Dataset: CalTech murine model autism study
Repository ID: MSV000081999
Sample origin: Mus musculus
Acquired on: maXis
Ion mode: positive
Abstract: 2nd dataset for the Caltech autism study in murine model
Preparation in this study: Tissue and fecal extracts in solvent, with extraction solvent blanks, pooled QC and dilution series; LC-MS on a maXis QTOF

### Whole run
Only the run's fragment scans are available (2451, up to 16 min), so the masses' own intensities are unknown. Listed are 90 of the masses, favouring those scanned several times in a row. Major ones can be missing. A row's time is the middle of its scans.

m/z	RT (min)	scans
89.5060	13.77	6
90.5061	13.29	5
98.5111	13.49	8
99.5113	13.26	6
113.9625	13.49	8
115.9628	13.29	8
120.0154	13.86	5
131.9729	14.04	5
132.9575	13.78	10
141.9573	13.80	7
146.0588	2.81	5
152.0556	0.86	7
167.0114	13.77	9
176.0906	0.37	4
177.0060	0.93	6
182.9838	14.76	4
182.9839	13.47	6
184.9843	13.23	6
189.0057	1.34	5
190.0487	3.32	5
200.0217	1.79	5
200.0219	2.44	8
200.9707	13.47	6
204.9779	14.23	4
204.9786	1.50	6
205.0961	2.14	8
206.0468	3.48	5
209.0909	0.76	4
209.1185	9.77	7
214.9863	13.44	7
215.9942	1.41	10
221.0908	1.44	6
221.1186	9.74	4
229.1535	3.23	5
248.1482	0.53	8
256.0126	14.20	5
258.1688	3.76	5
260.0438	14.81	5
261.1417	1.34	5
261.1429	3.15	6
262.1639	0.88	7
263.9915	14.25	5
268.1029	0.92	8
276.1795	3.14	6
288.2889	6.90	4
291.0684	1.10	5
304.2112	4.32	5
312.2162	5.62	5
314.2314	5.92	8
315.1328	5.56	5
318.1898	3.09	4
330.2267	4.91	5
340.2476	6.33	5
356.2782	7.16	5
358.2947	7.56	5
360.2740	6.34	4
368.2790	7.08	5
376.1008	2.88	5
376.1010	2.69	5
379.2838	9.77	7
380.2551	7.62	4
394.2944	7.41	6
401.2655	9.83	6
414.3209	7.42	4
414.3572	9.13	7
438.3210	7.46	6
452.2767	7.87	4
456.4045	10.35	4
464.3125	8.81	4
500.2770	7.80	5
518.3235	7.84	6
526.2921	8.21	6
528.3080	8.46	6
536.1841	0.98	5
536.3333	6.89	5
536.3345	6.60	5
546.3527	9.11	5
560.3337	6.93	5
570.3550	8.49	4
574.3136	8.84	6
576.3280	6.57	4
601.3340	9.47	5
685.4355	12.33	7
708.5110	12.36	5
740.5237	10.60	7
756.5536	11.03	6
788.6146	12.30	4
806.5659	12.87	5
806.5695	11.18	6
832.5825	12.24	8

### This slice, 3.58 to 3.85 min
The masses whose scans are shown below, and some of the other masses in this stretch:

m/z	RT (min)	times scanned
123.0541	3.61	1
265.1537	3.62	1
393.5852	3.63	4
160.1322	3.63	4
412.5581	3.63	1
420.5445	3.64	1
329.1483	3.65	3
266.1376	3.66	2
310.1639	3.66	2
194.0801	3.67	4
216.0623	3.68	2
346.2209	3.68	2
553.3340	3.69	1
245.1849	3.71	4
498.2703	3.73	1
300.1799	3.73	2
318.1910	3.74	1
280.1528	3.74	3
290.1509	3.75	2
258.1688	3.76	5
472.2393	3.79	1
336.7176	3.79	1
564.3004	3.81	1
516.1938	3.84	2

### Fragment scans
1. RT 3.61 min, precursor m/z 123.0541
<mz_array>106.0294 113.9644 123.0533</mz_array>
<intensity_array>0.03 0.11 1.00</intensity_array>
Tentative composition C6H7N2O+. A better scan would help confirm this.

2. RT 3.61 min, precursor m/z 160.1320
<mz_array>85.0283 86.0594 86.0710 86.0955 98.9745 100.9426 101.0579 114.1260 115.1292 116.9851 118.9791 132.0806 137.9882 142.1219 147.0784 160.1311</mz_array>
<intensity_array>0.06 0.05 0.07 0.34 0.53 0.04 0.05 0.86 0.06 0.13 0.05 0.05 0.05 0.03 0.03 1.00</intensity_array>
Tentative composition C8H18NO2+. Likely class: Carboxylic acids and derivatives.
Assigned peaks: 160.1311 = C8H18NO2+ precursor; 114.1260 = C7H16N+ loss of CH2O2; 101.0579 = C5H9O2+ loss of C3H9N; 86.0955 = C5H12N+ loss of C3H6O2; 86.0594 = C4H8NO+ loss of C4H10O; 85.0283 = C4H5O2+

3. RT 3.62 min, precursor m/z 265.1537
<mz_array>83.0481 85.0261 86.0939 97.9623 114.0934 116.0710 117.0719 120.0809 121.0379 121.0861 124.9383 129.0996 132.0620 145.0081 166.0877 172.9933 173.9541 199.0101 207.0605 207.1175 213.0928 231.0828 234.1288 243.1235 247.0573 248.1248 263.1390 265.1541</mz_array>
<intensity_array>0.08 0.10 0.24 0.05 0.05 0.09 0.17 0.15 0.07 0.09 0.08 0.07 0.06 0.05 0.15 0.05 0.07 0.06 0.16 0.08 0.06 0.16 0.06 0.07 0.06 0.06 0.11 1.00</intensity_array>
Ion formula C14H21N2O3+; adduct and structure open. A better scan would help confirm this.

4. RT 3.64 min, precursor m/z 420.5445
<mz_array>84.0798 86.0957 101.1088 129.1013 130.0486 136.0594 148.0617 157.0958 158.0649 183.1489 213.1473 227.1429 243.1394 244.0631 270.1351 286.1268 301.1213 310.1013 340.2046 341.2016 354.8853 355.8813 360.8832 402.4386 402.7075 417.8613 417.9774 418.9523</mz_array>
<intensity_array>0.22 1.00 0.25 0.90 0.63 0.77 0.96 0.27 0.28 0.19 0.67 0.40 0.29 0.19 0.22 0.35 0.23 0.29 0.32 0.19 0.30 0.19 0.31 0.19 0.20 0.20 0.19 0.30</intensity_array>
Low-mass fragments fit 86.0957 C5H12N+, 84.0798 C5H10N+. Often a marker: 86.0957 (leucine or isoleucine immonium), 84.0798 (lysine or pipecolate immonium); isomers are possible.

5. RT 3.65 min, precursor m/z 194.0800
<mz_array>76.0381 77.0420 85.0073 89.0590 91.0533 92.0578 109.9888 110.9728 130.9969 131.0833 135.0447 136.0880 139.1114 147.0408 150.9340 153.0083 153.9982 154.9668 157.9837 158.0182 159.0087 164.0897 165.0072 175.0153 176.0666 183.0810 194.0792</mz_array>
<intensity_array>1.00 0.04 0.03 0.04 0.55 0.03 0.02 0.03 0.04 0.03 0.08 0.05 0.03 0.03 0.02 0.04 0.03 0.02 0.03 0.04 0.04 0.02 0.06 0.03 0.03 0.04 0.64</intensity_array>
Tentatively Phenylacetylglycine, O=C(O)CNC(=O)Cc1ccccc1 or a related isomer (C10H11NO3, [M+H]+). A better scan would help confirm this.
Assigned peaks: 194.0792 = C10H12NO3+ precursor; 91.0533 = C7H7+ loss of C3H5NO3; 89.0590 = C4H9O2+ loss of C6H3NO; 76.0381 = C2H6NO2+ loss of C8H6O
Candidates for C10H11NO3 [M+H]+, with the chance of each: 38% Phenylacetylglycine, O=C(O)CNC(=O)Cc1ccccc1; 62% something else

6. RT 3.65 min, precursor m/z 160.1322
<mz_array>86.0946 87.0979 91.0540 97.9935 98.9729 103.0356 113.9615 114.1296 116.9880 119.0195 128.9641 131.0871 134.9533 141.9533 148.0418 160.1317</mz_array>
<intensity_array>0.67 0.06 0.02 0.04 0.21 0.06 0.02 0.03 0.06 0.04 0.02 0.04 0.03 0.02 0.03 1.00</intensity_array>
Tentative composition C8H18NO2+. Likely class: Carboxylic acids and derivatives. A better scan would help confirm this.
Assigned peaks: 160.1317 = C8H18NO2+ precursor; 86.0946 = C5H12N+ loss of C3H6O2

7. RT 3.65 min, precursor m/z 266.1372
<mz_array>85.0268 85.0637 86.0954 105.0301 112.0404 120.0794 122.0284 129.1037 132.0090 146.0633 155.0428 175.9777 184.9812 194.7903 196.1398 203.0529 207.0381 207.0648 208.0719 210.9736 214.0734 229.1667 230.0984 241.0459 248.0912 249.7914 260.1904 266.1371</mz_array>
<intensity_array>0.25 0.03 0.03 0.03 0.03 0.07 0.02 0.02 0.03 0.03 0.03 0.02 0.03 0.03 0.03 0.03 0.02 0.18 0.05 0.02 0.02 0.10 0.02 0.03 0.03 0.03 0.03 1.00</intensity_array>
Tentative composition C14H20NO4+.
Assigned peaks: 266.1371 = C14H20NO4+ precursor; 207.0648 = C11H11O4+ loss of C3H9N; 120.0794 = C8H10N+ loss of C6H10O4; 86.0954 = C5H12N+ loss of C9H8O4; 85.0637 = C5H9O+ loss of C9H11NO3; 85.0268 = C4H5O2+ loss of C10H15NO2

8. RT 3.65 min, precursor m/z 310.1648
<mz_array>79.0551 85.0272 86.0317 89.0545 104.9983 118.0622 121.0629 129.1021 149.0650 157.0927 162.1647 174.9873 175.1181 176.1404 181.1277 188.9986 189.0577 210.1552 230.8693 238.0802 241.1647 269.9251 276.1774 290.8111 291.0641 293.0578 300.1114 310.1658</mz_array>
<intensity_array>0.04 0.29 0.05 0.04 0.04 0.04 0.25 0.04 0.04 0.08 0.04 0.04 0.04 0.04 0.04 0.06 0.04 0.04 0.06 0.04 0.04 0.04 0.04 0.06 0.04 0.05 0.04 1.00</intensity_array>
Tentative composition C16H24NO5+. A better scan would help confirm this.

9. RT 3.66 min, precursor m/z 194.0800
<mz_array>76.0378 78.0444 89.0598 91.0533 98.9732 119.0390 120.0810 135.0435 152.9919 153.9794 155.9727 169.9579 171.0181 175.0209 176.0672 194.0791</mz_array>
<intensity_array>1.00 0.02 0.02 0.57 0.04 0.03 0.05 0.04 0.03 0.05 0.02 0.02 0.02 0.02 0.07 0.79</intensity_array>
[M+H]+ of C10H11NO3, probably Phenylacetylglycine, O=C(O)CNC(=O)Cc1ccccc1.
Assigned peaks: 194.0791 = C10H12NO3+ precursor; 120.0810 = C8H10N+ loss of C2H2O3; 91.0533 = C7H7+ benzyl/tropylium; 76.0378 = C2H6NO2+ loss of C8H6O
Candidates for C10H11NO3 [M+H]+, with the chance of each: 90% Phenylacetylglycine, O=C(O)CNC(=O)Cc1ccccc1; 10% something else

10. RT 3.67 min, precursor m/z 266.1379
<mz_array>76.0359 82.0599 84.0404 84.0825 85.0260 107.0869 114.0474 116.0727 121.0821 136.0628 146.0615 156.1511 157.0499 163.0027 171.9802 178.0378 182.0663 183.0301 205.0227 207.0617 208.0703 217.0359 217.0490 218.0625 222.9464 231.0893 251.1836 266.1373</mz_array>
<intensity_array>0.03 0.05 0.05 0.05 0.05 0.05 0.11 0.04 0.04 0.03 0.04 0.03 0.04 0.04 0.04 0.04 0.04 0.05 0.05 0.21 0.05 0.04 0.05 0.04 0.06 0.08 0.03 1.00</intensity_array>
Ion formula C14H20NO4+; adduct and structure open. A better scan would help confirm this.

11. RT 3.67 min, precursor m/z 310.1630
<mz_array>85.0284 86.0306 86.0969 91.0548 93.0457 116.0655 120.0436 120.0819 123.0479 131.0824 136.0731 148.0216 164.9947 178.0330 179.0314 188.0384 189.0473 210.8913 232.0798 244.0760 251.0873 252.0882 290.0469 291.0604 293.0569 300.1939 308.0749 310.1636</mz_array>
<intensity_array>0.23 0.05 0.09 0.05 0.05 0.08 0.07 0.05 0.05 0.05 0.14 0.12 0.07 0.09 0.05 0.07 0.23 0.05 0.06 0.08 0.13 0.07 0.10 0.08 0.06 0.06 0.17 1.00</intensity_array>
Tentative composition C16H24NO5+. A better scan would help confirm this.

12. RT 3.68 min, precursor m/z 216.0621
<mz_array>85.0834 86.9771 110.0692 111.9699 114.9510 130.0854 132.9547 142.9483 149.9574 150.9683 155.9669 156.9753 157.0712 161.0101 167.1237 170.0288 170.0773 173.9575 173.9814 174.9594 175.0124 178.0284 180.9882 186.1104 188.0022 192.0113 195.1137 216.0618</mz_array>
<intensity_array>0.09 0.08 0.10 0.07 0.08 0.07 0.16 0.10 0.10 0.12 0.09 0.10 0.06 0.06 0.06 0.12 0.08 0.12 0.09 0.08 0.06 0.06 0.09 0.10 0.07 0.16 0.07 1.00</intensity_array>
Comes out with scan 9, and together they fit one molecule, C10H11NO3, as [M+H]+ there and [M+Na]+ here. That would make the ion C10H11NNaO3+.

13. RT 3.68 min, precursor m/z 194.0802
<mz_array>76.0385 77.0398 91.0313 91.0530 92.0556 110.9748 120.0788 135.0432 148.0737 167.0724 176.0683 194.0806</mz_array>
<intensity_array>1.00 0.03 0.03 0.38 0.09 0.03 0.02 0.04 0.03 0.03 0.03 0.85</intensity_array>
Neutral formula C10H11NO3 ([M+H]+); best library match Phenylacetylglycine, SMILES O=C(O)CN=C(O)Cc1ccccc1.
Assigned peaks: 194.0806 = C10H12NO3+ precursor; 176.0683 = C10H10NO2+ loss of H2O; 120.0788 = C8H10N+ loss of C2H2O3; 91.0530 = C7H7+ benzyl/tropylium; 76.0385 = C2H6NO2+ loss of C8H6O

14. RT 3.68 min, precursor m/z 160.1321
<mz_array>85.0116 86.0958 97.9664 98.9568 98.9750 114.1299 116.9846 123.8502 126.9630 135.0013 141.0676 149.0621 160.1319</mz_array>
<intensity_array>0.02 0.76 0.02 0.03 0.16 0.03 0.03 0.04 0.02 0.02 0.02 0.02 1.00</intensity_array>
Ion formula C8H18NO2+; adduct and structure open.
Assigned peaks: 160.1319 = C8H18NO2+ precursor; 86.0958 = C5H12N+ loss of C3H6O2

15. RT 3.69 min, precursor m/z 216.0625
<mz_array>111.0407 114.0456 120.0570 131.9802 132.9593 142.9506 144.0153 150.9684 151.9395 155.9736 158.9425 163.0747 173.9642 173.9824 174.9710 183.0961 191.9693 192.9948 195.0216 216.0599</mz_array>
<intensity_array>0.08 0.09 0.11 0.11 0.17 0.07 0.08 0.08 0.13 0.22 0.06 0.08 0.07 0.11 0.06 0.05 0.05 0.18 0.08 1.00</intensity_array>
Appears at about the same time as scan 9, and together they fit one molecule, C10H11NO3, as [M+H]+ there and [M+Na]+ here. The ion is then C10H11NNaO3+.

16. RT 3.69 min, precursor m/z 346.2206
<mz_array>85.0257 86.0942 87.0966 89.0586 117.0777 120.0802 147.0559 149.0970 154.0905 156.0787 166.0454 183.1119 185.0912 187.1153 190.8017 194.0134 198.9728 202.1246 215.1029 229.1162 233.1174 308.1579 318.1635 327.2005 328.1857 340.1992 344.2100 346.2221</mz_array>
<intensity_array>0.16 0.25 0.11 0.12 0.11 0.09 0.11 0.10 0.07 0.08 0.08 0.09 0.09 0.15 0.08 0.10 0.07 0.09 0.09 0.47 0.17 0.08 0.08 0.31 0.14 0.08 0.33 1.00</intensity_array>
Low-mass fragments fit 120.0802 C8H10N+, 89.0586 C4H9O2+. Often a marker: 120.0802 (phenylalanine immonium), 89.0586 (polyethylene glycol unit); isomers are possible.

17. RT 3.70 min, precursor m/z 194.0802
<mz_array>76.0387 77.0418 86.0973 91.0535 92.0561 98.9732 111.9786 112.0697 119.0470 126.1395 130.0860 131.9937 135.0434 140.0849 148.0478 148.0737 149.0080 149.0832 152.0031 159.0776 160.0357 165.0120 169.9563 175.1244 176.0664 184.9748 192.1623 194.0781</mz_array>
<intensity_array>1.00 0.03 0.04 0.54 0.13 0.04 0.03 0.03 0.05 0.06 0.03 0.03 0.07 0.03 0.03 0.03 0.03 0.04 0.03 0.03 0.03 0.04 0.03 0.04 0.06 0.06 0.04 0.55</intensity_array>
[M+H]+ of C10H11NO3, probably Phenylacetylglycine, O=C(O)CNC(=O)Cc1ccccc1.
Assigned peaks: 194.0781 = C10H12NO3+ precursor; 135.0434 = C8H7O2+ loss of C2H5NO; 119.0470 = C8H7O+ from *C(=O)Cc1ccccc1; 91.0535 = C7H7+ benzyl/tropylium; 76.0387 = C2H6NO2+ loss of C8H6O
Candidates for C10H11NO3 [M+H]+, with the chance of each: 87% Phenylacetylglycine, O=C(O)CNC(=O)Cc1ccccc1; 13% something else

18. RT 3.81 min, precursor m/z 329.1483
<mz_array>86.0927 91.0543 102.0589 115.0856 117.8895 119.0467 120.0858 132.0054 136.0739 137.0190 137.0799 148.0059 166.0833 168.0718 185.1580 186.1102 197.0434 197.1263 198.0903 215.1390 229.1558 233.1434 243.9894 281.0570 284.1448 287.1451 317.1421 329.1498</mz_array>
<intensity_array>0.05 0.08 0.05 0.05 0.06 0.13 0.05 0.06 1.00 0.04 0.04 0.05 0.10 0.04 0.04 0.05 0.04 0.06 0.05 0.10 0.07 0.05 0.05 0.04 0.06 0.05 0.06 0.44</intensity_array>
C18H21N2O4+; most likely C18H20N2O4 as [M+H]+. No structure assigned.
Assigned peaks: 329.1498 = C18H21N2O4+ precursor; 229.1558 = C16H21O+ loss of C2N2O3; 198.0903 = C13H12NO+ loss of C5H9NO3; 197.1263 = C10H17N2O2+ loss of C8H4O2; 186.1102 = C9H16NO3+ loss of C9H5NO; 136.0739 = C8H10NO+ loss of C10H11NO3; 115.0856 = C5H11N2O+; 91.0543 = C7H7+
Candidates for C18H20N2O4 [M+H]+, with the chance of each: 10% Tyr-Phe, NC(Cc1ccc(O)cc1)C(=O)NC(Cc1ccccc1)C(=O)O; 90% something else

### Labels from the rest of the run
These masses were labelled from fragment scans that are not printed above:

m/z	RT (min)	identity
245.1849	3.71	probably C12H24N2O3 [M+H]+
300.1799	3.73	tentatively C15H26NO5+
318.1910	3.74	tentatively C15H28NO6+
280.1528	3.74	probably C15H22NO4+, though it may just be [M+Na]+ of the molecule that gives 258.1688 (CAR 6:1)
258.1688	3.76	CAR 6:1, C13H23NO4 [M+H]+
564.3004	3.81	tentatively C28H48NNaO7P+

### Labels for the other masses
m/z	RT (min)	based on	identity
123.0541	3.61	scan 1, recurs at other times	tentatively C6H7N2O+ (perhaps background, or a peak's tail)
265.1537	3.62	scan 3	probably C14H21N2O3+
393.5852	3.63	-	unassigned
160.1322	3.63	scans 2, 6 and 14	tentatively C8H18NO2+
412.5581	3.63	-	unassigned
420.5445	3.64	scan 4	unassigned
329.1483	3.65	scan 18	probably C18H20N2O4 [M+H]+
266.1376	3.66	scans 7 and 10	tentatively C14H20NO4+
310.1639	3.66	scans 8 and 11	tentatively C16H24NO5+
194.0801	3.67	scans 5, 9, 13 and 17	likely Phenylacetylglycine, C10H11NO3 [M+H]+
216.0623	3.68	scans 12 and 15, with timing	probably [M+Na]+ of the molecule that gives 194.0801 (likely Phenylacetylglycine)
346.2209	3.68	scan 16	unassigned
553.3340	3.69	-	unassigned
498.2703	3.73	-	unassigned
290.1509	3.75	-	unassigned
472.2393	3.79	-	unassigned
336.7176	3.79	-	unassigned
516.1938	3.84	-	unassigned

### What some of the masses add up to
- At 3.67 min, 2 masses probably come from one molecule, likely Phenylacetylglycine (C10H11NO3): 194.0801 [M+H]+ and 216.0623 [M+Na]+.